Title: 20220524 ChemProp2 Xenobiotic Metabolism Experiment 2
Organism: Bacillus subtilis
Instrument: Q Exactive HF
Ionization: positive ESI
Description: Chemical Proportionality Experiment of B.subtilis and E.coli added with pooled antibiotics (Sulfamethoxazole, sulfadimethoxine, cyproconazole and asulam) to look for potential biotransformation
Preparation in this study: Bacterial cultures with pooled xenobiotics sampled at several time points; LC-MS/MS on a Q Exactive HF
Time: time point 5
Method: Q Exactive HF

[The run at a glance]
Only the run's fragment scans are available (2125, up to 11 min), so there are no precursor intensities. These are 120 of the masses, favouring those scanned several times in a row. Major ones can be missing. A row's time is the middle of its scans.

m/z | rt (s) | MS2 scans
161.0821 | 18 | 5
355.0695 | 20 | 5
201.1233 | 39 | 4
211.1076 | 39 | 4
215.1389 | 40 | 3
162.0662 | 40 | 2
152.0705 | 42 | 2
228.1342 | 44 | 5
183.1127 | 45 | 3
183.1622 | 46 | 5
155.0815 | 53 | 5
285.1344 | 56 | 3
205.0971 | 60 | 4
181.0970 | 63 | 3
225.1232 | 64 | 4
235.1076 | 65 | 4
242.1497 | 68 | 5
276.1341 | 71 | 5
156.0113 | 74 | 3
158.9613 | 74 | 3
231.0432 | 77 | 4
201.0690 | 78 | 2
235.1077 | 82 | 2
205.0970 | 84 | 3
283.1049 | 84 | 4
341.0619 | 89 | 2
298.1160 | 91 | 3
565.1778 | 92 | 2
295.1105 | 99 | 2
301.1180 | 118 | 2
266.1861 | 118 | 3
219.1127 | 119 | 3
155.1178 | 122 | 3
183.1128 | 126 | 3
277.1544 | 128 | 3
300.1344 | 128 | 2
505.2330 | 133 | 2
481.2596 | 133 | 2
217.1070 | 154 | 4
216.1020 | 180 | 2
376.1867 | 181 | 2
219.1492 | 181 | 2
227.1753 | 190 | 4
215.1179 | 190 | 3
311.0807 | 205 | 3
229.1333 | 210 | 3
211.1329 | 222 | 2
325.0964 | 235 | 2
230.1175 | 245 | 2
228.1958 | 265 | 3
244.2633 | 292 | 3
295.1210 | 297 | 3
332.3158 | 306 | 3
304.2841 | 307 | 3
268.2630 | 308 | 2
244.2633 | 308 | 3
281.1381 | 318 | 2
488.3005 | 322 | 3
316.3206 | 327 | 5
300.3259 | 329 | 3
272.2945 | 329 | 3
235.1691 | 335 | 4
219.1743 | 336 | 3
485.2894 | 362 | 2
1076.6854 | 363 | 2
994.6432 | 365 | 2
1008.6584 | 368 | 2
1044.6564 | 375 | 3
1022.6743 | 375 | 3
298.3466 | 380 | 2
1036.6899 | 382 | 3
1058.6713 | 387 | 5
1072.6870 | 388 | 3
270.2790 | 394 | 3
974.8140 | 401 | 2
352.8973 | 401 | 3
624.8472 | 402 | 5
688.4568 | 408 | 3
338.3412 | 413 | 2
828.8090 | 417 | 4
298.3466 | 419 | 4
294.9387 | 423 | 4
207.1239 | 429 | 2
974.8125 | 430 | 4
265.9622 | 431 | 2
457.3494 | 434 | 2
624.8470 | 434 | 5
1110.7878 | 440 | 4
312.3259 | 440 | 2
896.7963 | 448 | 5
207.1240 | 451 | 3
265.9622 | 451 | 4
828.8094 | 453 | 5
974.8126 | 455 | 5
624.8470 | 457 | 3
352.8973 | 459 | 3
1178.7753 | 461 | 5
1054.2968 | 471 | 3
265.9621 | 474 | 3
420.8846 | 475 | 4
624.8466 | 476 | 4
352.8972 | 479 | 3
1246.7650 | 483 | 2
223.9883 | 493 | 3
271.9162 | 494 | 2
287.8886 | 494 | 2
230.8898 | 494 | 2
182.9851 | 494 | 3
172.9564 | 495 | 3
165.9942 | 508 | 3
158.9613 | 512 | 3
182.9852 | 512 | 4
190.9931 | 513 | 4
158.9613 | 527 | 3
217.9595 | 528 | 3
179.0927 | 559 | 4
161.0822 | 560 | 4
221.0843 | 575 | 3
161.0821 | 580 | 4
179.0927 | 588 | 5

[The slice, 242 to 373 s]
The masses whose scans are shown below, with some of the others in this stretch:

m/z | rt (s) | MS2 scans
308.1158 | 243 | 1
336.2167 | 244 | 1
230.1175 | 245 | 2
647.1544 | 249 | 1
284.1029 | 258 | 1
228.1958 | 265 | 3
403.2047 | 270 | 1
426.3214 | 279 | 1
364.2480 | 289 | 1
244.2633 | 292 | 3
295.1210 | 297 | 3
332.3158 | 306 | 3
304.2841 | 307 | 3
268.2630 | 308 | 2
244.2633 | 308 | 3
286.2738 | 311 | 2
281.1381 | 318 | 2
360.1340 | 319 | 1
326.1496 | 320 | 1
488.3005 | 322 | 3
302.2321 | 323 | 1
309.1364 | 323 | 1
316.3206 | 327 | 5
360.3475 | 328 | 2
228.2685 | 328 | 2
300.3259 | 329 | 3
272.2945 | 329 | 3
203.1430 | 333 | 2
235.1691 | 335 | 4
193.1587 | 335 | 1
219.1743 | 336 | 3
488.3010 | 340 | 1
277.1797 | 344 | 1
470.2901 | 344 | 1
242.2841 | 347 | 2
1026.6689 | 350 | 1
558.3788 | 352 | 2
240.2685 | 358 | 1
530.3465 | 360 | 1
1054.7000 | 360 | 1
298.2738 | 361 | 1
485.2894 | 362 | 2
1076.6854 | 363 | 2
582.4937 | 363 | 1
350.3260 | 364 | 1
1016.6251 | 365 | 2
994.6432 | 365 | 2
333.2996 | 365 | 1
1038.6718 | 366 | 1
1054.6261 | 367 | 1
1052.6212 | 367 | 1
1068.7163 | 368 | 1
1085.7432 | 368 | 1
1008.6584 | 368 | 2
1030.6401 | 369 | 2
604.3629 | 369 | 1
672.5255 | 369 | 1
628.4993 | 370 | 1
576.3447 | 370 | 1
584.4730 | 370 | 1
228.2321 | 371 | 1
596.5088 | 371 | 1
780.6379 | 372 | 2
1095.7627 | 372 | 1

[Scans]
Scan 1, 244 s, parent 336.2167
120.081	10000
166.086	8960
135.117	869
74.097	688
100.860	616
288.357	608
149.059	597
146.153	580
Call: Ion C19H30NO4+, likely [M+H]+ of C19H29NO4; structure open. (p = 0.97). Class: Carboxylic acids and derivatives.
Chance of each structure for C19H29NO4 [M+H]+: CC(O)CCCCCCCC(=O)NC(Cc1ccccc1)C(=O)O (in silico), p=0.09; 3-hydroxydecanoyl phenylalanine, CCCCCCCC(O)CC(=O)NC(Cc1ccccc1)C(=O)O (in silico), p=0.04; other, p=0.87
Fragment ions: 74.097 C4H12N+; 120.081 C8H10N+; 135.117 C10H15+; 149.059 C9H9O2+ (C10H21NO2 lost); 166.086 C9H12NO2+ (C10H18O2 lost)

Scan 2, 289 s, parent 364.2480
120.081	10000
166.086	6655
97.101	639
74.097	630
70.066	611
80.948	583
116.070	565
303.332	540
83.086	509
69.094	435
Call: Ion C21H34NO4+, likely [M+H]+ of C21H33NO4; structure open. (p = 0.89). Class: Carboxylic acids and derivatives.
Chance of each structure for C21H33NO4 [M+H]+: 2-(12-hydroxydodecanoylamino)-3-phenylpropanoic acid, O=C(CCCCCCCCCCCO)NC(Cc1ccccc1)C(=O)O, p=0.12; 3-hydroxylauroyl phenylalanine, CCCCCCCCCC(O)CC(=O)NC(Cc1ccccc1)C(=O)O (in silico), p=0.04; other, p=0.84
Fragment ions: 70.066 C4H8N+; 74.097 C4H12N+; 83.086 C6H11+; 97.101 C7H13+; 116.070 C5H10NO2+; 120.081 C8H10N+; 166.086 C9H12NO2+ (C12H22O2 lost)

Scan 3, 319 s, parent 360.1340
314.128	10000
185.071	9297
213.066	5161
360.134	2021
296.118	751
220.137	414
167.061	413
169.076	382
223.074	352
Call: Composition C21H18N3O3+; not identified further. (p = 1.00). Class: Carboxylic acids and derivatives.
Fragment ions: 167.061 C11H7N2+ (C10H11NO3 lost); 185.071 C11H9N2O+ (C10H9NO2 lost); 213.066 C12H9N2O2+ (C9H9NO lost); 296.118 C20H14N3+ (CH2O2 + H2O lost); 314.128 C20H16N3O+ (CH2O2 lost); 360.134 C21H18N3O3+ (precursor)

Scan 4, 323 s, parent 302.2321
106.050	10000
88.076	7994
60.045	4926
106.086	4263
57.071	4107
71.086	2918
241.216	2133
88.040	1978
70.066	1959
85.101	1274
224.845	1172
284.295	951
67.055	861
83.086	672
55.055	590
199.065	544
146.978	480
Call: [M+H]+ of C16H31NO4. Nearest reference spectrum Ser-C13:0, CCCCCCCCCCCCC(=O)NC(CO)C(=O)O; the fit is partial, so an isomer is as likely. Chain isomers are possible.
Fragment ions: 55.055 C4H7+; 57.071 C4H9+; 60.045 C2H6NO+; 67.055 C5H7+; 71.086 C5H11+; 83.086 C6H11+; 85.101 C6H13+; 88.040 C3H6NO2+; 106.050 C3H8NO3+ (C13H24O lost)

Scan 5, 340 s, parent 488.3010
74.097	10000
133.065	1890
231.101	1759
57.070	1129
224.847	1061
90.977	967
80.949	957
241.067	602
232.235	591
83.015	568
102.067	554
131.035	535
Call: Small ions: 74.097 C4H12N+, 57.070 C4H9+. Candidate ion formulas, none certain: C28H42NO6+ 0.49.

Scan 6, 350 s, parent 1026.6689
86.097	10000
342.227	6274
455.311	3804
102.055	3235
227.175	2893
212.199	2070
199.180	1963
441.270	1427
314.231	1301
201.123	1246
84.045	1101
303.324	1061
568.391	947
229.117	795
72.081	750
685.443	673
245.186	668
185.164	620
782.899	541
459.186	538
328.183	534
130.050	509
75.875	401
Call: Composition C51H92N7O14+; not identified further. (p = 0.98). Class: Carboxylic acids and derivatives.
Fragment ions: 72.081 C4H10N+; 84.045 C4H6NO+; 86.097 C5H12N+; 102.055 C4H8NO2+; 130.050 C5H8NO3+; 199.180 C11H23N2O+; 201.123 C9H17N2O3+; 227.175 C12H23N2O2+; 245.186 C12H25N2O3+; 303.324 C15H39N6+; 328.183 C10H26N5O7+; 342.227 C18H32NO5+; 455.311 C24H43N2O6+; 568.391 C25H54N5O9+; 685.443 C39H61N2O8+

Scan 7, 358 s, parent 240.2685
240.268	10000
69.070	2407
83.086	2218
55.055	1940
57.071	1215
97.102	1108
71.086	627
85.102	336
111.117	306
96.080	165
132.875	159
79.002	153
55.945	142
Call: Composition C16H34N+; not identified further. (p = 1.00).
Fragment ions: 55.055 C4H7+ (C12H27N lost); 57.071 C4H9+ (C12H25N lost); 69.070 C5H9+ (C11H25N lost); 71.086 C5H11+ (C11H23N lost); 83.086 C6H11+ (C10H23N lost); 85.102 C6H13+ (C10H21N lost); 97.102 C7H13+ (C9H21N lost); 111.117 C8H15+ (C8H19N lost); 240.268 C16H34N+ (precursor)

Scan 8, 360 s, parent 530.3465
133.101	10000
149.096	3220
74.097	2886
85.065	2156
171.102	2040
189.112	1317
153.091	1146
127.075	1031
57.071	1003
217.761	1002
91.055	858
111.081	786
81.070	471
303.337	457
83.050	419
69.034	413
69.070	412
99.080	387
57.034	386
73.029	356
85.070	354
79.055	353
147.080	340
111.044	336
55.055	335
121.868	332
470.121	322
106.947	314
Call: Composition C31H48NO6+; not identified further. (p = 0.97). Class: Benzene and substituted derivatives.
Fragment ions: 57.071 C4H9+; 69.034 C4H5O+; 69.070 C5H9+; 81.070 C6H9+; 83.050 C5H7O+; 85.065 C5H9O+; 91.055 C7H7+; 111.081 C7H11O+; 127.075 C7H11O2+; 133.101 C10H13+; 149.096 C10H13O+; 153.091 C9H13O2+; 171.102 C9H15O3+; 189.112 C9H17O4+

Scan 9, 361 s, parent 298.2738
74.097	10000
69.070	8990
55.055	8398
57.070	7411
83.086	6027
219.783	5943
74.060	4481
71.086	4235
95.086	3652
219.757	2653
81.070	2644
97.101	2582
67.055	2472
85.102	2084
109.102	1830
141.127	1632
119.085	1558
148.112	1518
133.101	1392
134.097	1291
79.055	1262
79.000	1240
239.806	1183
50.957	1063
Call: Composition C18H36NO2+; not identified further. (p = 1.00).
Fragment ions: 55.055 C4H7+; 57.070 C4H9+; 67.055 C5H7+; 69.070 C5H9+; 71.086 C5H11+; 74.060 C3H8NO+; 74.097 C4H12N+; 79.055 C6H7+; 81.070 C6H9+; 83.086 C6H11+; 85.102 C6H13+; 95.086 C7H11+; 97.101 C7H13+; 109.102 C8H13+ (C10H23NO2 lost); 119.085 C9H11+; 133.101 C10H13+; 134.097 C9H12N+; 141.127 C9H17O+ (C9H19NO lost); 148.112 C10H14N+

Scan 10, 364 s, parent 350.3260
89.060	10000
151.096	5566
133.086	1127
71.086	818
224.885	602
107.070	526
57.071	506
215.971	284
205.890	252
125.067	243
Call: [M+NH4]+ of C19H40O4; a weak lead is 2-[2-(2-tridecoxyethoxy)ethoxy]ethanol, CCCCCCCCCCCCCOCCOCCOCCO or something close to it. (p = 0.56). Class: Organooxygen compounds.
Fragment ions: 57.071 C4H9+; 71.086 C5H11+; 107.070 C4H11O3+; 151.096 C6H15O4+ (C13H29N lost)

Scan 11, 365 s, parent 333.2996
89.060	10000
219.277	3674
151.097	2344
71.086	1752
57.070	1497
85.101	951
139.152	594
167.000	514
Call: Comes out with scan 10, and the two masses fit one molecule, C19H40O4, as [M+NH4]+ there and [M+H]+ here. [M+H]+ of C19H40O4; a weak lead is 2-[2-(2-tridecoxyethoxy)ethoxy]ethanol, CCCCCCCCCCCCCOCCOCCOCCO or something close to it. (p = 0.61). Class: Organooxygen compounds.
Fragment ions: 57.070 C4H9+; 71.086 C5H11+; 85.101 C6H13+; 151.097 C6H15O4+ (C13H26 lost)

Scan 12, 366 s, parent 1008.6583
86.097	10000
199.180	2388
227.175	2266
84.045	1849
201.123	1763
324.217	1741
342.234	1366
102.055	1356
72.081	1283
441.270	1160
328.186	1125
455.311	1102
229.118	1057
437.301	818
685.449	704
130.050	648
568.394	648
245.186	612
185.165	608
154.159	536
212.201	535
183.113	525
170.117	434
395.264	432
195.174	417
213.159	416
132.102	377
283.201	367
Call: Ion C51H90N7O13+, likely [M+H]+ of C51H89N7O13; structure open. (p = 0.99). Class: Peptidomimetics.
Fragment ions: 72.081 C4H10N+; 84.045 C4H6NO+; 86.097 C5H12N+; 102.055 C4H8NO2+; 130.050 C5H8NO3+; 154.159 C10H20N+; 170.117 C9H16NO2+; 183.113 C9H15N2O2+; 185.165 C10H21N2O+; 195.174 C13H23O+; 199.180 C11H23N2O+; 201.123 C9H17N2O3+; 212.201 C13H26NO+; 213.159 C11H21N2O2+; 227.175 C12H23N2O2+; 229.118 C10H17N2O4+; 245.186 C12H25N2O3+; 324.217 C18H30NO4+; 328.186 C15H26N3O5+; 342.234 C12H32N5O6+; 395.264 C19H39O8+; 437.301 C24H41N2O5+; 455.311 C24H43N2O6+

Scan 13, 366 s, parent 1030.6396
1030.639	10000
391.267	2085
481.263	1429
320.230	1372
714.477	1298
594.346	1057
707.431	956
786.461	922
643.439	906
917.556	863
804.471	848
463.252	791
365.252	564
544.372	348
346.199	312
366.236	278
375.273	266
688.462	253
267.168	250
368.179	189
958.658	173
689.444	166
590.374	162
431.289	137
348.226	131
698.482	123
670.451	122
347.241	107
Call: Appears at about the same time as scan 12, and the two masses fit one molecule, C51H89N7O13, as [M+H]+ there and [M+Na]+ here. The ion is then C51H89N7NaO13+.
Chance of each structure for C51H89N7O13 [M+Na]+: Surfactin A, CC(C)CCCCCCCC1CC(=O)NC(CCC(=O)O)C(=O)NC(CC(C)C)C(=O)NC(CC(C)C)C(=O)NC(C(C)C)C(=O)NC(CC(=O)O)C(=O)NC(CC(C)C)C(=O)NC(CC(C)C)C(=O)O1, p=0.17; CCC(C)C1NC(=O)C(CC(C)C)NC(=O)C(CC(=O)O)NC(=O)C(C(C)C)NC(=O)C(CC(C)C)NC(=O)C(CC(C)C)NC(=O)C(CCC(=O)O)NC(=O)CC(CCCCCCCC(C)C)OC1=O, p=0.08; CCC(C)CCCCCCC1CC(=O)NC(CCC(=O)O)C(=O)NC(CC(C)C)C(=O)NC(CC(C)C)C(=O)NC(C(C)C)C(=O)NC(CC(=O)O)C(=O)NC(CC(C)C)C(=O)NC(CC(C)C)C(=O)O1, p=0.08; CCC(C)CCCCCCC1CC(=O)NC(CCC(=O)O)C(=O)NC(CC(C)C)C(=O)NC(CC(C)C)C(=O)NC(C(C)C)C(=O)NC(CC(=O)O)C(=O)NC(CC(C)C)C(=O)NC(C(C)CC)C(=O)O1, p=0.06; Gageostatin C, CCC(C)CC(C)CCCC=CC(=O)NC(CCC(=O)O)C(=O)NC(CC(C)C)C(=O)NC(CC(C)C)C(=O)NC(C(=O)NC(CC(=O)O)C(=O)NC(CC(C)C)C(=O)NC(CC(C)C)C(=O)O)C(C)C, p=0.03; other, p=0.58
Fragment ions: 917.556 C45H78N6NaO12+ (C6H11NO lost); 1030.639 C51H89N7NaO13+ (precursor)

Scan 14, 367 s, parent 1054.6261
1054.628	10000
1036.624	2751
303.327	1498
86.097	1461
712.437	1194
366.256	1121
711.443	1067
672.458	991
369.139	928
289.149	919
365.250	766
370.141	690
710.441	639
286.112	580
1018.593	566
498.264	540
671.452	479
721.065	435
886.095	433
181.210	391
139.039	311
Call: Small ions: 139.039 C7H7O3+, 86.097 C5H12N+. Commonly read as 86.097 (leucine or isoleucine immonium), though other structures fit.

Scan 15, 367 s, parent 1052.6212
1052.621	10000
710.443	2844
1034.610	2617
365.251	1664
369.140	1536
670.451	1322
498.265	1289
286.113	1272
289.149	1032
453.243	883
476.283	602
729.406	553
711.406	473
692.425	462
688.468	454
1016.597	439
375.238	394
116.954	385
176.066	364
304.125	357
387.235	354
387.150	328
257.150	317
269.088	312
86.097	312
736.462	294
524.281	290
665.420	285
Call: Appears at about the same time as scan 12, and together they fit one molecule, C51H89N7O13, as [M+H]+ there and [M+2Na-H]+ here. From this scan alone: Precursor loses H2O to 1034.610. Small ions: 86.097 C5H12N+.

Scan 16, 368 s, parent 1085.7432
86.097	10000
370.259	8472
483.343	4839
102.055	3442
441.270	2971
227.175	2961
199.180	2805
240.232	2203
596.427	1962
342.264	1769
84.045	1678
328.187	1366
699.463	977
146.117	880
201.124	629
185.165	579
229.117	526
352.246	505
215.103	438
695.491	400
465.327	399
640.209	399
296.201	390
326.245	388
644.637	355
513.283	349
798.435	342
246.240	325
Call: Small ions: 102.055 C4H8NO2+, 86.097 C5H12N+, 84.045 C4H6NO+. Commonly read as 86.097 (leucine or isoleucine immonium), 84.045 (glutamate or glutamine fragment), though other structures fit.

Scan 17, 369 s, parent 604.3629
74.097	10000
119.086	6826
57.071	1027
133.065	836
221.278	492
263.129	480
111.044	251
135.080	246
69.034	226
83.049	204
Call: Candidate ion formulas, none certain: C37H50NO6+ 0.63. If C37H50NO6+: fragments: 263.129 C15H19O4+, 133.065 C9H9O+, 119.086 C9H11+, 74.097 C4H12N+, 57.071 C4H9+.

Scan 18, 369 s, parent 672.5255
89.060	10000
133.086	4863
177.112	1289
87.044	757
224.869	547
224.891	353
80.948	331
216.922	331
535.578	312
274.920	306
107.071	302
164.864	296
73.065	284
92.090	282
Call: Ion C34H74NO11+, likely [M+NH4]+ of C34H70O11; structure open. (p = 0.89). Class: Organooxygen compounds.
Chance of each structure for C34H70O11 [M+NH4]+: CCCCCCCCCCCCCCOCCOCCOCCOCCOCCOCCOCCOCCOCCOCCO, p=0.28; CCCCCCCCCCCCC(C)OCCOCCOCCOCCOCCOCCOCCOCCOCCOCCO (in silico), p=0.05; other, p=0.67
Fragment ions: 87.044 C4H7O2+; 89.060 C4H9O2+; 133.086 C6H13O3+; 177.112 C8H17O4+

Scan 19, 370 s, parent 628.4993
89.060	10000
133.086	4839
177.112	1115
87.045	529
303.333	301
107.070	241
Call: [M+NH4]+ of C32H66O10; a weak lead is CCCCCCCCCCCCCCOCCOCCOCCOCCOCCOCCOCCOCCOCCO or something close to it. (p = 0.66). Class: Organooxygen compounds.
Fragment ions: 87.045 C4H7O2+; 89.060 C4H9O2+; 133.086 C6H13O3+; 177.112 C8H17O4+

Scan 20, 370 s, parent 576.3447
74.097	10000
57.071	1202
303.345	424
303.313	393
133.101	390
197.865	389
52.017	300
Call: Small ions: 74.097 C4H12N+. Candidate ion formulas, none certain: C32H51NO6P+ 0.25.

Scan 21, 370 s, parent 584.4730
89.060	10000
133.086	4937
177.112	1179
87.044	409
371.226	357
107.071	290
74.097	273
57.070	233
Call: [M+NH4]+ of C30H62O9; a weak lead is CCCCCCCCCCCCCCOCCOCCOCCOCCOCCOCCOCCOCCO or something close to it. (p = 0.60). Class: Organooxygen compounds.
Fragment ions: 87.044 C4H7O2+; 89.060 C4H9O2+; 133.086 C6H13O3+; 177.112 C8H17O4+

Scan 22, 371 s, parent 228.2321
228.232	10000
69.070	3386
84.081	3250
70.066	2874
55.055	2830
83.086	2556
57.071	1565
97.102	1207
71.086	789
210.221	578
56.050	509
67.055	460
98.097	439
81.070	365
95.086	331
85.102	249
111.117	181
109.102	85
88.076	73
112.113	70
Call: Ion C14H30NO+, likely [M+H]+ of C14H29NO; structure open. (p = 0.86).
Fragment ions: 55.055 C4H7+ (C10H23NO lost); 56.050 C3H6N+ (C11H24O lost); 57.071 C4H9+ (C10H21NO lost); 67.055 C5H7+; 69.070 C5H9+ (C9H21NO lost); 70.066 C4H8N+ (C10H22O lost); 71.086 C5H11+ (C9H19NO lost); 81.070 C6H9+; 83.086 C6H11+ (C8H19NO lost); 84.081 C5H10N+ (C9H20O lost); 85.102 C6H13+ (C8H17NO lost); 95.086 C7H11+; 97.102 C7H13+ (C7H17NO lost); 98.097 C6H12N+ (C8H18O lost); 111.117 C8H15+ (C6H15NO lost); 210.221 C14H28N+ (H2O lost); 228.232 C14H30NO+ (precursor)

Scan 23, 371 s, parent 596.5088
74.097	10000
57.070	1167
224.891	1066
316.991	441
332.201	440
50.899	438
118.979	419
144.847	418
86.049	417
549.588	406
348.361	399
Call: Small ions: 74.097 C4H12N+, 57.070 C4H9+.

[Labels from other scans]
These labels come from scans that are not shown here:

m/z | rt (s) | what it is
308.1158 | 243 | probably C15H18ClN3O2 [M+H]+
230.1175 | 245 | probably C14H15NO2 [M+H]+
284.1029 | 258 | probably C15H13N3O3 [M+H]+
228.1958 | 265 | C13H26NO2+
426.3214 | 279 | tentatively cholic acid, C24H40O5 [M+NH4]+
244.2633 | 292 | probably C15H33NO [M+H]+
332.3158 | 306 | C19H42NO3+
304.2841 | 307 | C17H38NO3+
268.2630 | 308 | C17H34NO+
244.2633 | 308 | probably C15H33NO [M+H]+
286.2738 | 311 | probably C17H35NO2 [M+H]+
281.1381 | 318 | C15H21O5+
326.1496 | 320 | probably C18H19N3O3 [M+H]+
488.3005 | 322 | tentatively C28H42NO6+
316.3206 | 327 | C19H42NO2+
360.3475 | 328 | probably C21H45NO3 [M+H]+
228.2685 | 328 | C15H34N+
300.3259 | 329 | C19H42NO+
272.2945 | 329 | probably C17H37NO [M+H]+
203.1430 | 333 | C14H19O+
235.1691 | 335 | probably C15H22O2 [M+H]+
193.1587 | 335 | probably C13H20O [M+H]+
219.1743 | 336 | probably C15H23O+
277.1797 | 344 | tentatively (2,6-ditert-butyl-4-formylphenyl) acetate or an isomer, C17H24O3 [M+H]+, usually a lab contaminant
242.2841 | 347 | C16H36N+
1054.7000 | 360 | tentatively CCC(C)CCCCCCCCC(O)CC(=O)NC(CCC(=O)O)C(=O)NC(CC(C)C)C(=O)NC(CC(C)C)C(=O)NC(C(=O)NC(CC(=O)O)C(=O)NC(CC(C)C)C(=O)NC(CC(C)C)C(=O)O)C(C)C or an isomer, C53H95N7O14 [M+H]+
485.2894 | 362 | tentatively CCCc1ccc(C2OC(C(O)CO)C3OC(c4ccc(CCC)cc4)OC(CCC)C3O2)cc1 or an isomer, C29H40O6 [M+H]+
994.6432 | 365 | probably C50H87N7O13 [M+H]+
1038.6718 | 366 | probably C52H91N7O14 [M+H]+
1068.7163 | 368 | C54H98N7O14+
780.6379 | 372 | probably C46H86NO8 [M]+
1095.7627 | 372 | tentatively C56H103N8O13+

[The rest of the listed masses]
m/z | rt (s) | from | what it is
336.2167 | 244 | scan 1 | probably C19H29NO4 [M+H]+
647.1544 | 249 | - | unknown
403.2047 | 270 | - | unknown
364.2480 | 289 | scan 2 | probably C21H33NO4 [M+H]+
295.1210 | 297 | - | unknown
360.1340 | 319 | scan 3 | C21H18N3O3+
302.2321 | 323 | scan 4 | tentatively Ser-C13:0 or an isomer, C16H31NO4 [M+H]+
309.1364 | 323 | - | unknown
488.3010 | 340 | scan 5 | unknown
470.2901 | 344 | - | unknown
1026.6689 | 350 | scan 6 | C51H92N7O14+
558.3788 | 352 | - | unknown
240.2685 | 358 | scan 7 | C16H34N+
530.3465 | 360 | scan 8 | C31H48NO6+
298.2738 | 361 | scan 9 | C18H36NO2+
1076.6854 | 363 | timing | probably [M+Na]+ of the molecule that gives 1054.7000 (C53H95N7O14)
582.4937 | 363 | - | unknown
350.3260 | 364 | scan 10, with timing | probably [M+NH4]+ of the molecule that gives 333.2996 (tentatively 2-[2-(2-tridecoxyethoxy)ethoxy]ethanol or an isomer), usually a lab contaminant
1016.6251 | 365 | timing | probably [M+Na]+ of the molecule that gives 994.6432 (C50H87N7O13)
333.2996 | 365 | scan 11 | tentatively 2-[2-(2-tridecoxyethoxy)ethoxy]ethanol or an isomer, C19H40O4 [M+H]+, usually a lab contaminant
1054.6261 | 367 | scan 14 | unknown
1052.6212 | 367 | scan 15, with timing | probably [M+2Na-H]+ of the molecule that gives 1008.6584 (C51H89N7O13)
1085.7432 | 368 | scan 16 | unknown
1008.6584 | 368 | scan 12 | probably C51H89N7O13 [M+H]+
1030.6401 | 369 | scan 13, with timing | probably [M+Na]+ of the molecule that gives 1008.6584 (C51H89N7O13)
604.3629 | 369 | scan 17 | unknown
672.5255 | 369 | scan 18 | probably C34H70O11 [M+NH4]+
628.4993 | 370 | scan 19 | tentatively CCCCCCCCCCCCCCOCCOCCOCCOCCOCCOCCOCCOCCOCCO or an isomer, C32H66O10 [M+NH4]+, usually a lab contaminant
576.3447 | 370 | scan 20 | unknown
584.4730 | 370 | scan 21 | tentatively CCCCCCCCCCCCCCOCCOCCOCCOCCOCCOCCOCCOCCO or an isomer, C30H62O9 [M+NH4]+, usually a lab contaminant
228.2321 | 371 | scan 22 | probably C14H29NO [M+H]+
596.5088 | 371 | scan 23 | unknown

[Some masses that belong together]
- At 360 s, 2 masses probably come from one molecule, tentatively CCC(C)CCCCCCCCC(O)CC(=O)NC(CCC(=O)O)C(=O)NC(CC(C)C)C(=O)NC(CC(C)C)C(=O)NC(C(=O)NC(CC(=O)O)C(=O)NC(CC(C)C)C(=O)NC(CC(C)C)C(=O)O)C(C)C or an isomer (C53H95N7O14): 1054.7000 [M+H]+ and 1076.6854 [M+Na]+.
- At 365 s, 2 masses probably come from one molecule, C50H87N7O13: 994.6432 [M+H]+ and 1016.6251 [M+Na]+.
- At 365 s, 2 masses probably come from one molecule, tentatively 2-[2-(2-tridecoxyethoxy)ethoxy]ethanol or an isomer (C19H40O4), usually a lab contaminant: 333.2996 [M+H]+ and 350.3260 [M+NH4]+.
- At 368 s, 3 masses probably come from one molecule, C51H89N7O13: 1008.6584 [M+H]+, 1030.6401 [M+Na]+ and 1052.6212 [M+2Na-H]+.